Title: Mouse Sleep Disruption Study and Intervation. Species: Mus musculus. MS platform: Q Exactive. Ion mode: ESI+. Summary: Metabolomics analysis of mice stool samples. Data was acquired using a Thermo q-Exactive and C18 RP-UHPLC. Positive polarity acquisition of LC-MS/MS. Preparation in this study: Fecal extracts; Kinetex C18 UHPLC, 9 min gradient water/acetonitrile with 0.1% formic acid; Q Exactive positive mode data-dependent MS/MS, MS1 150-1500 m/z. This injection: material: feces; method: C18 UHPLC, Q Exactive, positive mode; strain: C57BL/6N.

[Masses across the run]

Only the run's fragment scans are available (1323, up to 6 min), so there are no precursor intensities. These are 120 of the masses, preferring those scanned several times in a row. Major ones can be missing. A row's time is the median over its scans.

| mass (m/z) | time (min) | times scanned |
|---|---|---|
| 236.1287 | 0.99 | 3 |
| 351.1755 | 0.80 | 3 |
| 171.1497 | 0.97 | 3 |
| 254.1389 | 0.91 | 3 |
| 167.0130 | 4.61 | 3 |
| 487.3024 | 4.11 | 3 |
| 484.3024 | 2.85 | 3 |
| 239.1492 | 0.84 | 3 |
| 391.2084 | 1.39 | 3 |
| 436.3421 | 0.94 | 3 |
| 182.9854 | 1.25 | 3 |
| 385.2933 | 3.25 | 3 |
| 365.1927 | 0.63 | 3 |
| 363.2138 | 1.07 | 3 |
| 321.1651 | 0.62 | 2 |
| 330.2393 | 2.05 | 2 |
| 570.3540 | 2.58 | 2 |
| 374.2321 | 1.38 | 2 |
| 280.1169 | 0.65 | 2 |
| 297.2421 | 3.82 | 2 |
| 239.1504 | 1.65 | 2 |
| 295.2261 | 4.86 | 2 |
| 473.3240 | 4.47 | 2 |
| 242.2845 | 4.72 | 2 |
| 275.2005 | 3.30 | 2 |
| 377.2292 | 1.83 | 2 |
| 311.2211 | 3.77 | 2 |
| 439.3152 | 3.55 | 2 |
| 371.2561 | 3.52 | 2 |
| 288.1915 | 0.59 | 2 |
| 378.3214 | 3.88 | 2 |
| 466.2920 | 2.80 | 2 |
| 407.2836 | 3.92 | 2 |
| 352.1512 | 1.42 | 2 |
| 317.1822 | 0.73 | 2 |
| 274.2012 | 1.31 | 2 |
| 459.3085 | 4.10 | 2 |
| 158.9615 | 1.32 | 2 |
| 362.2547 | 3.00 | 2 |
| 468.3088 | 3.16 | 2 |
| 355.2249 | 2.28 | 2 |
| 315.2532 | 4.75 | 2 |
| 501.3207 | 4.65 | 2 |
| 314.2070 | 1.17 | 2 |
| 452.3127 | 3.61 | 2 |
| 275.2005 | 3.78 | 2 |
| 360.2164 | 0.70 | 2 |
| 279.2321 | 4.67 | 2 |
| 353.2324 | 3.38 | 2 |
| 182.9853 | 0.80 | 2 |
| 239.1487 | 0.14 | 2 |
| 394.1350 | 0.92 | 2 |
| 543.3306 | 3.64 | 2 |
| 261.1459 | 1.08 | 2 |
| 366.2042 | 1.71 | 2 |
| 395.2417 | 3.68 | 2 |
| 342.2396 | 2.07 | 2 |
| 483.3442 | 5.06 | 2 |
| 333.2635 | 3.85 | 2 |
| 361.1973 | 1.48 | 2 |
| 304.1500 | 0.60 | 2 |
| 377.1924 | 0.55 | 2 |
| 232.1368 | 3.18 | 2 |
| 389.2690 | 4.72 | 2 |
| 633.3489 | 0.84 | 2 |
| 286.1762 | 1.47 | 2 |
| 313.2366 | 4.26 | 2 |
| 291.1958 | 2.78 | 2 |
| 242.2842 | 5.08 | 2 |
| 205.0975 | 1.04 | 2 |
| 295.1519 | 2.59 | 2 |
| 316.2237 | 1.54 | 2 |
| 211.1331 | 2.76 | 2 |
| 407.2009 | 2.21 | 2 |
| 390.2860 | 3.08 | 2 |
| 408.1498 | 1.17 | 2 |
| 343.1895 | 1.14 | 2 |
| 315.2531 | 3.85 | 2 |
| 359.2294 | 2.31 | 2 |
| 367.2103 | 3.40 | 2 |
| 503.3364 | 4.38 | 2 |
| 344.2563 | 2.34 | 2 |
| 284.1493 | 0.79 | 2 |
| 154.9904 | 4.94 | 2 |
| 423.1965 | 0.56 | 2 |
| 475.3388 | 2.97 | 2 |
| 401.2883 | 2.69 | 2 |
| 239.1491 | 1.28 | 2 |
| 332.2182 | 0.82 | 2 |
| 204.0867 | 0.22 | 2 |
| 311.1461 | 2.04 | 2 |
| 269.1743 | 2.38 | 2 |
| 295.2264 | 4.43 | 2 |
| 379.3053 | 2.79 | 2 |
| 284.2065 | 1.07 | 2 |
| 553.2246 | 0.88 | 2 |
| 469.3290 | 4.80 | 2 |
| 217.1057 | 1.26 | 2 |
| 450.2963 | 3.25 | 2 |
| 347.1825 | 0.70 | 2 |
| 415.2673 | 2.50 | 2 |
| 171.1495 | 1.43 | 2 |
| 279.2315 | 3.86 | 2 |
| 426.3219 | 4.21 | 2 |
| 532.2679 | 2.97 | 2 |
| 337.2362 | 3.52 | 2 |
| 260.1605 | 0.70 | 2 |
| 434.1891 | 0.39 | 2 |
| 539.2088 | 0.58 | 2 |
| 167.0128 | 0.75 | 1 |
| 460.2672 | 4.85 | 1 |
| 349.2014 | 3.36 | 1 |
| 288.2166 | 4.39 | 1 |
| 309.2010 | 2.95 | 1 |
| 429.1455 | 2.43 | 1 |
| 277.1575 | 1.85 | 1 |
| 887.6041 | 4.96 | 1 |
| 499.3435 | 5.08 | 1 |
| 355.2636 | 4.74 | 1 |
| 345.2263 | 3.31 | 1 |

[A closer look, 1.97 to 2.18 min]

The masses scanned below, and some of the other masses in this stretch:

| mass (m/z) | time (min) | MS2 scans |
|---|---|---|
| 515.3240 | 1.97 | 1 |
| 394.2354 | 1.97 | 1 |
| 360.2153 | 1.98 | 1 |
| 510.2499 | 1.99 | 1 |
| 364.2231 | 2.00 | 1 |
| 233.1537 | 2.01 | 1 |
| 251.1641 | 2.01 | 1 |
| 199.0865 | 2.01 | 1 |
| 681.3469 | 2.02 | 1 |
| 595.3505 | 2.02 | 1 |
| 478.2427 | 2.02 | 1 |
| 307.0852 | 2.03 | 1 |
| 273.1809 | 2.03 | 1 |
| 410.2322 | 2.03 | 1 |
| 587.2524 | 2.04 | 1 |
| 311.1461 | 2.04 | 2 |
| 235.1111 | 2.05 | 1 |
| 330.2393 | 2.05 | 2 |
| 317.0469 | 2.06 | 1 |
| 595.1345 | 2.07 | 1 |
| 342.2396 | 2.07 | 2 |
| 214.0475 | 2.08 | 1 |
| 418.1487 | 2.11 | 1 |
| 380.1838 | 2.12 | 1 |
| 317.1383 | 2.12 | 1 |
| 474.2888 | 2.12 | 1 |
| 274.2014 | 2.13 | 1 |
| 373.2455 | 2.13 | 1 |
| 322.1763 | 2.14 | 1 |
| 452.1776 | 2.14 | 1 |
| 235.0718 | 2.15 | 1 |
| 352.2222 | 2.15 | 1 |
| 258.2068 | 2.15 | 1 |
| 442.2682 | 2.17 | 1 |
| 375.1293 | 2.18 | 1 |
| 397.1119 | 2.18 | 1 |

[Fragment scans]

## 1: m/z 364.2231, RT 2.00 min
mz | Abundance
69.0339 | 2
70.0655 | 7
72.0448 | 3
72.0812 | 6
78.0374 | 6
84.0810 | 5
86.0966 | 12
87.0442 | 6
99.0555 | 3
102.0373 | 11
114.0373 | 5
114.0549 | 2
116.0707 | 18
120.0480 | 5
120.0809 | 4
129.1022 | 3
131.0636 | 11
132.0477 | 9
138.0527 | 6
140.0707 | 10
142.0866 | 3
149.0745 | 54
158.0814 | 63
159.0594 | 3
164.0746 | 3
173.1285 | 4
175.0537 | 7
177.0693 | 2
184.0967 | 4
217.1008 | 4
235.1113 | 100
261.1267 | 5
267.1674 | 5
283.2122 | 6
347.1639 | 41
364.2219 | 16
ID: Tentative composition C17H31N3NaO4+. Another ion of the same compound would help confirm this.

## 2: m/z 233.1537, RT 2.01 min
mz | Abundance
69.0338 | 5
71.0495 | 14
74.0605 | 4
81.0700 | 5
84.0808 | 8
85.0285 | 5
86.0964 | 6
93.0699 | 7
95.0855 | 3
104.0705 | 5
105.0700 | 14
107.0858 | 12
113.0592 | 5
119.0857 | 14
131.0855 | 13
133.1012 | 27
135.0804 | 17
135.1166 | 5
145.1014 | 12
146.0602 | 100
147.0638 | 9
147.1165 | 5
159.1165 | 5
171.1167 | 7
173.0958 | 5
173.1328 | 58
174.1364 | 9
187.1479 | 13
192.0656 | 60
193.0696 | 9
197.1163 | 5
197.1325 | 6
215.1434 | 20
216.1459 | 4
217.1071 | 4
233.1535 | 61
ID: Ion formula C15H21O2+; adduct and structure open. Confidence 1.00.
Fragment ions:
  69.0338 C4H5O+
  71.0495 C4H7O+
  81.0700 C6H9+
  85.0285 C4H5O2+
  93.0699 C7H9+
  105.0700 C8H9+
  107.0858 C8H11+
  113.0592 C6H9O2+
  119.0857 C9H11+
  131.0855 C10H11+
  133.1012 C10H13+
  135.0804 C9H11O+ loss of C6H10O
  135.1166 C10H15+ loss of C5H6O2
  145.1014 C11H13+ loss of C4H8O2
  147.1165 C11H15+ loss of C4H6O2
  159.1165 C12H15+ loss of C3H6O2
  171.1167 C13H15+ loss of C2H6O2
  173.0958 C12H13O+ loss of C3H8O
  173.1328 C13H17+ loss of C2H4O2
  187.1479 C14H19+ loss of CH2O2
  197.1325 C15H17+ loss of 2 H2O
  215.1434 C15H19O+ loss of H2O
  233.1535 precursor

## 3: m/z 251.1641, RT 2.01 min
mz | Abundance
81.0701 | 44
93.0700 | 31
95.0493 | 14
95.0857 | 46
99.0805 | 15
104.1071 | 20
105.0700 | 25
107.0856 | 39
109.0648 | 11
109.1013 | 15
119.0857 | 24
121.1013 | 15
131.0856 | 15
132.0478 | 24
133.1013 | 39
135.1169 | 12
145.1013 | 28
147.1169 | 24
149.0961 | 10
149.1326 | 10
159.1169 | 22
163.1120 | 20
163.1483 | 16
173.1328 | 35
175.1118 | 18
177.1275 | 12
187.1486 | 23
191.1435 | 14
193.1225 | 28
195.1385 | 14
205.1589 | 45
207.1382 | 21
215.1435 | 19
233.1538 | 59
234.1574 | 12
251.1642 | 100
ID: Likely formula C15H22O3 ([M+H]+, ion C15H23O3+). Confidence 0.85.
Fragment ions:
  81.0701 C6H9+
  93.0700 C7H9+
  95.0493 C6H7O+
  95.0857 C7H11+
  99.0805 C6H11O+
  105.0700 C8H9+
  107.0856 C8H11+
  109.0648 C7H9O+
  109.1013 C8H13+
  119.0857 C9H11+
  121.1013 C9H13+
  131.0856 C10H11+
  133.1013 C10H13+
  135.1169 C10H15+
  145.1013 C11H13+
  147.1169 C11H15+
  149.0961 C10H13O+
  149.1326 C11H17+
  159.1169 C12H15+ loss of C3H8O3
  163.1120 C11H15O+ loss of C4H8O2
  163.1483 C12H19+ loss of C3H4O3
  173.1328 C13H17+ loss of C2H6O3
  175.1118 C12H15O+ loss of C3H8O2
  177.1275 C12H17O+ loss of C3H6O2
  187.1486 C14H19+ loss of CH2O2 + H2O
  191.1435 C13H19O+ loss of C2H4O2
  193.1225 C12H17O2+ loss of C3H6O
  195.1385 C12H19O2+ loss of C3H4O
  205.1589 C14H21O+ loss of CH2O2
  207.1382 C13H19O2+ loss of C2H4O
  215.1435 C15H19O+ loss of 2 H2O
  233.1538 C15H21O2+ loss of H2O
  251.1642 precursor

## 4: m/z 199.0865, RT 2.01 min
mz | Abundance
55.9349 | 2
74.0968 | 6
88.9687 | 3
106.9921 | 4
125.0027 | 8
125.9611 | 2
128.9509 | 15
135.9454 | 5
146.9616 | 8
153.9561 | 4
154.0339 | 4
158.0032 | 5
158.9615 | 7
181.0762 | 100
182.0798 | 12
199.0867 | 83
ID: Likely formula C12H10N2O ([M+H]+, ion C12H11N2O+). Confidence 0.82.
Chance of each structure for C12H10N2O [M+H]+:
  OCc1nccc2c1[nH]c1ccccc12 7%
  9H-pyrido[3,4-b]indol-3-ylmethanol, OCc1cc2c(cn1)[nH]c1ccccc12 4%
  something else 89%
Fragment ions:
  181.0762 C12H9N2+ loss of H2O
  199.0867 precursor

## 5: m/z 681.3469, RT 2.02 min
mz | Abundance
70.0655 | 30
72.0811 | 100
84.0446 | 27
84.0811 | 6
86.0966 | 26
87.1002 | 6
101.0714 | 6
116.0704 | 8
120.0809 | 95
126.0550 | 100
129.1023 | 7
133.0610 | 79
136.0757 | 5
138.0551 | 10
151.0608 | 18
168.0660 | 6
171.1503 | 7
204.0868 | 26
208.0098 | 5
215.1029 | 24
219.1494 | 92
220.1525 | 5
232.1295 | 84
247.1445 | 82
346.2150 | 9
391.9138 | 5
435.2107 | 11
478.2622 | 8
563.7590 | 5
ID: Likely formula C31H48N6O11 ([M+H]+, ion C31H49N6O11+). Confidence 0.98. Class: Carboxylic acids and derivatives.
Chance of each structure for C31H48N6O11 [M+H]+:
  CC(=O)NC1C(NC(=O)CC(NC(=O)C(NC(=O)C(NC(=O)C(N)Cc2ccccc2)C(C)C)C(C)C)C(=O)O)OC(CO)C(O)C1O (in silico) 22%
  something else 78%
Fragment ions:
  70.0655 C4H8N+
  72.0811 C4H10N+
  84.0446 C4H6NO+
  84.0811 C5H10N+
  86.0966 C5H12N+
  101.0714 C4H9N2O+
  116.0704 C5H10NO2+
  120.0809 C8H10N+
  126.0550 C6H8NO2+
  129.1023 C6H13N2O+
  133.0610 C4H9N2O3+
  136.0757 C8H10NO+
  138.0551 C7H8NO2+
  168.0660 C8H10NO3+
  171.1503 C9H19N2O+
  204.0868 C8H14NO5+
  215.1029 C9H15N2O4+
  219.1494 C13H19N2O+
  232.1295 C9H18N3O4+
  247.1445 C14H19N2O2+

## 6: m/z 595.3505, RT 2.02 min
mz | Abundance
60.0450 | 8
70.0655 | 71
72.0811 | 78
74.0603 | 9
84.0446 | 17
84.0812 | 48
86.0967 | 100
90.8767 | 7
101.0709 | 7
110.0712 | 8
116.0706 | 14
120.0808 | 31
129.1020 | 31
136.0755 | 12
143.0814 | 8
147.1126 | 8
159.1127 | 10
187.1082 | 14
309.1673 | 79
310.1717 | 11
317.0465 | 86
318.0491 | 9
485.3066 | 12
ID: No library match. No formula scored well. By mass alone: 147.1126 C6H15N2O2+, 143.0814 C6H11N2O2+, 120.0808 C8H10N+, 116.0706 C5H10NO2+, 110.0712 C5H8N3+, 101.0709 C4H9N2O+, 86.0967 C5H12N+, 84.0812 C5H10N+, 84.0446 C4H6NO+, 74.0603 C3H8NO+, 72.0811 C4H10N+, 70.0655 C4H8N+, 60.0450 C2H6NO+. Commonly read as 120.0808 (phenylalanine immonium), 86.0967 (leucine or isoleucine immonium), 84.0812 (lysine or pipecolate immonium), though other structures fit.

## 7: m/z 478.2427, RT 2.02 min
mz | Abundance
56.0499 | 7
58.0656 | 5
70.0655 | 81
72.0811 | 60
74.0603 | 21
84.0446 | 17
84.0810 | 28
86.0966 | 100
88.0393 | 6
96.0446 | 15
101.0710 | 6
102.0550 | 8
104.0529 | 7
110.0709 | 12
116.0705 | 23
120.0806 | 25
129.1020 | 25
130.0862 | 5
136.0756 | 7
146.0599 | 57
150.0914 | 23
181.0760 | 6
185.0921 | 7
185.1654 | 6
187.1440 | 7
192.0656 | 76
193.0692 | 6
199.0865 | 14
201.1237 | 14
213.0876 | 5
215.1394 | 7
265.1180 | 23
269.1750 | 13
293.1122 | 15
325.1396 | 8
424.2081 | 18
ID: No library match. No formula scored well. By mass alone: 120.0806 C8H10N+, 116.0705 C5H10NO2+, 110.0709 C5H8N3+, 102.0550 C4H8NO2+, 101.0710 C4H9N2O+, 96.0446 C5H6NO+, 88.0393 C3H6NO2+, 86.0966 C5H12N+, 84.0810 C5H10N+, 84.0446 C4H6NO+, 74.0603 C3H8NO+, 72.0811 C4H10N+, 70.0655 C4H8N+, 58.0656 C3H8N+, 56.0499 C3H6N+. Commonly read as 120.0806 (phenylalanine immonium), 86.0966 (leucine or isoleucine immonium), 84.0810 (lysine or pipecolate immonium), though other structures fit.

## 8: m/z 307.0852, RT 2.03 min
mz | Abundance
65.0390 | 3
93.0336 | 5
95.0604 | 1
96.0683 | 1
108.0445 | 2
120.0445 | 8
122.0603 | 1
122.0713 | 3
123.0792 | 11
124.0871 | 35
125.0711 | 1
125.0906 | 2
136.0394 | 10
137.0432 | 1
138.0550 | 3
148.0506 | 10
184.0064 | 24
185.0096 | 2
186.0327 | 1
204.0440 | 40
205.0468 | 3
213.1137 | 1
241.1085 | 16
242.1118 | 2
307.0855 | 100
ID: [M+H]+ of C13H14N4O3S, probably Cc1cc(C)nc(NS(=O)(=O)c2ccc(NC=O)cc2)n1. Confidence 0.73. Class: Benzene and substituted derivatives.
Chance of each structure for C13H14N4O3S [M+H]+:
  Cc1cc(C)nc(NS(=O)(=O)c2ccc(NC=O)cc2)n1 73%
  something else 27%
Fragment ions:
  65.0390 C5H5+
  93.0336 C6H5O+
  108.0445 C6H6NO+
  120.0445 C7H6NO+ from *c1ccc(NC=O)cc1
  122.0713 C6H8N3+ from *Nc1nc(C)cc(C)n1
  123.0792 C6H9N3+•
  124.0871 C6H10N3+ from *Nc1nc(C)cc(C)n1
  136.0394 C7H6NO2+
  138.0550 C7H8NO2+
  148.0506 C7H6N3O+
  184.0064 C7H6NO3S+ from *S(=O)(=O)c1ccc(NC=O)cc1
  204.0440 C6H10N3O3S+
  241.1085 C13H13N4O+ loss of H2O2S
  307.0855 precursor

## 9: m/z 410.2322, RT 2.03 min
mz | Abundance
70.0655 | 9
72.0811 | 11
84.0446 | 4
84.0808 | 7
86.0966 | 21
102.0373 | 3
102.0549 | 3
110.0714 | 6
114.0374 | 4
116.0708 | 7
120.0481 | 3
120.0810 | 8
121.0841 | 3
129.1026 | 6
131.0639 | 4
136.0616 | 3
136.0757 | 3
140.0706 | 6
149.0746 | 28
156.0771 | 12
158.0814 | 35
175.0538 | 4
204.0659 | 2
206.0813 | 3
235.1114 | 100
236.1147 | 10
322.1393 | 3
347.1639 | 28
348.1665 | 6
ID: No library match. Formula candidates: C17H36N3O6S+, score 0.20. By mass alone: 158.0814 C7H12NO3+, 129.1026 C6H13N2O+, 120.0810 C8H10N+, 116.0708 C5H10NO2+, 110.0714 C5H8N3+, 86.0966 C5H12N+, 84.0808 C5H10N+, 72.0811 C4H10N+, 70.0655 C4H8N+. Commonly read as 86.0966 (leucine or isoleucine immonium), though other structures fit.

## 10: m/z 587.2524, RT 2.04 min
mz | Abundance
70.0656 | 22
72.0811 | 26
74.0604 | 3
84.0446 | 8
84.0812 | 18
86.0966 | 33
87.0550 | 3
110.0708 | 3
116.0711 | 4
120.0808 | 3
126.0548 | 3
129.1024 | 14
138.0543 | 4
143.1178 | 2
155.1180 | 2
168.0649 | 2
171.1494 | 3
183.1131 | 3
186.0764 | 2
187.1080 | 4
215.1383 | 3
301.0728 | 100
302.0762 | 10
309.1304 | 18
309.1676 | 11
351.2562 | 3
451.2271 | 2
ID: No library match. No formula scored well. By mass alone: 129.1024 C6H13N2O+, 86.0966 C5H12N+, 84.0812 C5H10N+, 84.0446 C4H6NO+, 72.0811 C4H10N+, 70.0656 C4H8N+. Commonly read as 86.0966 (leucine or isoleucine immonium), 84.0812 (lysine or pipecolate immonium), 70.0656 (proline immonium), though other structures fit.

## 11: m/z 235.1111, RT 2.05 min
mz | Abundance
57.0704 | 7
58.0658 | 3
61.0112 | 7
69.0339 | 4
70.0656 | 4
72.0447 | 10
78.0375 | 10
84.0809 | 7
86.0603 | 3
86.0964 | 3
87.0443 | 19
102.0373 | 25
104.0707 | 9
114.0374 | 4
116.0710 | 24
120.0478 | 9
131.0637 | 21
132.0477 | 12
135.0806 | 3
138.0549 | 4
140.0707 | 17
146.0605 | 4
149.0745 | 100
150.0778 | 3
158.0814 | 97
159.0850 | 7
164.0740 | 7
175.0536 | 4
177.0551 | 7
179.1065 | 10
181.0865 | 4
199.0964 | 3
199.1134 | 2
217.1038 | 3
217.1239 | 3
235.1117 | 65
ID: Likely formula C9H18N2O3S ([M+H]+, ion C9H19N2O3S+). Confidence 0.93.
Chance of each structure for C9H18N2O3S [M+H]+:
  CC(O)CC(=O)NCCC(=O)NCCS (in silico) 13%
  something else 87%
Fragment ions:
  57.0704 C4H9+
  61.0112 C2H5S+
  72.0447 C3H6NO+
  78.0375 C2H8NS+
  84.0809 C5H10N+
  87.0443 C4H7O2+
  102.0373 C4H8NS+
  104.0707 C4H10NO2+
  116.0710 C5H10NO2+
  120.0478 C4H10NOS+
  131.0637 C5H11N2S+
  132.0477 C5H10NOS+
  140.0707 C7H10NO2+
  149.0745 C5H13N2OS+ loss of C4H6O2
  158.0814 C7H12NO3+ loss of C2H7NS
  164.0740 C6H14NO2S+ loss of C3H5NO
  235.1117 precursor

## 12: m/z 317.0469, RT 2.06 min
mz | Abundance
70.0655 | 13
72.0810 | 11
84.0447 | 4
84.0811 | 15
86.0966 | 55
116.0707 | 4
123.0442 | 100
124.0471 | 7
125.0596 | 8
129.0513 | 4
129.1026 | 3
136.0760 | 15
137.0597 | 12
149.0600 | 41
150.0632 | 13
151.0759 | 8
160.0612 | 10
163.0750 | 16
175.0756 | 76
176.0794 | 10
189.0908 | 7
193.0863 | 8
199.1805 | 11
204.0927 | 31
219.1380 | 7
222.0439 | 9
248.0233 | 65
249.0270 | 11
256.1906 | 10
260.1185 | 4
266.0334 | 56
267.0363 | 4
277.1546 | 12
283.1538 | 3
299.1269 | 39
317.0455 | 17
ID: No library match. No formula scored well. By mass alone: 123.0442 C7H7O2+, 86.0966 C5H12N+, 84.0811 C5H10N+, 72.0810 C4H10N+, 70.0655 C4H8N+. Commonly read as 86.0966 (leucine or isoleucine immonium), 84.0811 (lysine or pipecolate immonium), though other structures fit.

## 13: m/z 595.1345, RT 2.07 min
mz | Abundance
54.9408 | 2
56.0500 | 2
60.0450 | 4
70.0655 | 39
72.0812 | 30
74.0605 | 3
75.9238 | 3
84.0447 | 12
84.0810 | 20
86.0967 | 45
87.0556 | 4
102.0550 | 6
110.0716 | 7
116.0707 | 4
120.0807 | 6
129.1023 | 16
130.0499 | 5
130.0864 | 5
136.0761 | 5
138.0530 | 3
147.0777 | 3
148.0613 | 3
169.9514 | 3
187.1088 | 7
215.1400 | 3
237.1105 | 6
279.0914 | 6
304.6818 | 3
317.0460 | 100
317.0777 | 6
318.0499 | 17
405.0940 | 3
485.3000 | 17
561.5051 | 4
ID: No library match. No formula scored well. By mass alone: 130.0864 C6H12NO2+, 129.1023 C6H13N2O+, 120.0807 C8H10N+, 102.0550 C4H8NO2+, 86.0967 C5H12N+, 84.0810 C5H10N+, 84.0447 C4H6NO+, 72.0812 C4H10N+, 70.0655 C4H8N+. Commonly read as 86.0967 (leucine or isoleucine immonium), 84.0810 (lysine or pipecolate immonium), 70.0655 (proline immonium), though other structures fit.

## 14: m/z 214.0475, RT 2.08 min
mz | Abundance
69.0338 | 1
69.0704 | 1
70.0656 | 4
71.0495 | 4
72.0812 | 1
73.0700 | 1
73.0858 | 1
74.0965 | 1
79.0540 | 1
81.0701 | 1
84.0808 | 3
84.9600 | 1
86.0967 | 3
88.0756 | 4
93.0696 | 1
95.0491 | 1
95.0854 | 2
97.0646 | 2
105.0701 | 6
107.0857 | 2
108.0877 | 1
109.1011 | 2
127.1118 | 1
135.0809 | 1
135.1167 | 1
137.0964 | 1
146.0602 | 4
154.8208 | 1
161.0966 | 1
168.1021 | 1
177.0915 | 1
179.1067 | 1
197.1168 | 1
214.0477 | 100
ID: Likely formula C10H9NO3 ([M+Na]+, ion C10H9NNaO3+).

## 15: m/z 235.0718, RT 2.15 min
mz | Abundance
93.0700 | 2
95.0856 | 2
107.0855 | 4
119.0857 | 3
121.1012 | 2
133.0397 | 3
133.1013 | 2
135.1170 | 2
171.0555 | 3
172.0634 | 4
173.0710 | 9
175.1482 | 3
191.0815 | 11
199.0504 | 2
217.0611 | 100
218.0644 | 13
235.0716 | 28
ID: Likely formula C11H10N2O4 ([M+H]+, ion C11H11N2O4+). Confidence 0.78.
Fragment ions:
  173.0710 C10H9N2O+ loss of CH2O3
  191.0815 C10H11N2O2+ loss of CO2
  217.0611 C11H9N2O3+ loss of H2O
  235.0716 precursor

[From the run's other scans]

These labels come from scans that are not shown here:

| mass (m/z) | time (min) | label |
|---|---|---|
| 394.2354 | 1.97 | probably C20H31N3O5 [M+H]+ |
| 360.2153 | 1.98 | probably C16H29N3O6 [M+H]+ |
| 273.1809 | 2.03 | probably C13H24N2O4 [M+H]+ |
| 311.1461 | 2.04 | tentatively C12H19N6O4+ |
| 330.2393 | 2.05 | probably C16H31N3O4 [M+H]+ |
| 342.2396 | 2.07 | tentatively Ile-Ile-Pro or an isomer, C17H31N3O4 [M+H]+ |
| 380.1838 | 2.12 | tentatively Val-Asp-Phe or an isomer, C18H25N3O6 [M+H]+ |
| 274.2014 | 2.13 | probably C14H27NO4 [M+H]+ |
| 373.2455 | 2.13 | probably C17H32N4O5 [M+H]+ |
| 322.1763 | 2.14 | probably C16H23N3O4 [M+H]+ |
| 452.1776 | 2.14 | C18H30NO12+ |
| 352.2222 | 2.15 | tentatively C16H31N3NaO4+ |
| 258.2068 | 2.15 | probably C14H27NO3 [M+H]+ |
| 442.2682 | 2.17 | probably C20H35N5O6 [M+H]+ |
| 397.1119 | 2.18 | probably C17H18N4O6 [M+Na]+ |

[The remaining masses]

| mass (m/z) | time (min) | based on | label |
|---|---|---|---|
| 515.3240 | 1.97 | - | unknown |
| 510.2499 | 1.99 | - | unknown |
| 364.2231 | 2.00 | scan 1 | tentatively C17H31N3NaO4+ |
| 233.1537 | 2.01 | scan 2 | C15H21O2+ |
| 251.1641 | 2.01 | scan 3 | probably C15H22O3 [M+H]+ |
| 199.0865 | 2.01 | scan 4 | probably C12H10N2O [M+H]+ |
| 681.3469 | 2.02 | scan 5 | probably C31H48N6O11 [M+H]+ |
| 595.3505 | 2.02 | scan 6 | unknown |
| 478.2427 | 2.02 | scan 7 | unknown |
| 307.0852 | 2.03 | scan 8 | likely Cc1cc(C)nc(NS(=O)(=O)c2ccc(NC=O)cc2)n1, C13H14N4O3S [M+H]+ |
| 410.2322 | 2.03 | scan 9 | unknown |
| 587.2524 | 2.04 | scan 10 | unknown |
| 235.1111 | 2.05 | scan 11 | probably C9H18N2O3S [M+H]+ |
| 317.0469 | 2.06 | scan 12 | unknown |
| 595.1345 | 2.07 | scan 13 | unknown |
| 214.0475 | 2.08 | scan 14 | probably C10H9NO3 [M+Na]+ |
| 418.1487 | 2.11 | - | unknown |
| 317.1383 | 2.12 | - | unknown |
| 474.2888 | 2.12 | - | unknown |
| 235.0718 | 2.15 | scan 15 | probably C11H10N2O4 [M+H]+ |
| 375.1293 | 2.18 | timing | probably [M+H]+ of the molecule that gives 397.1119 (C17H18N4O6) |

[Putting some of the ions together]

- At 2.18 min, 2 masses probably come from one molecule, C17H18N4O6: 397.1119 [M+Na]+ and 375.1293 [M+H]+.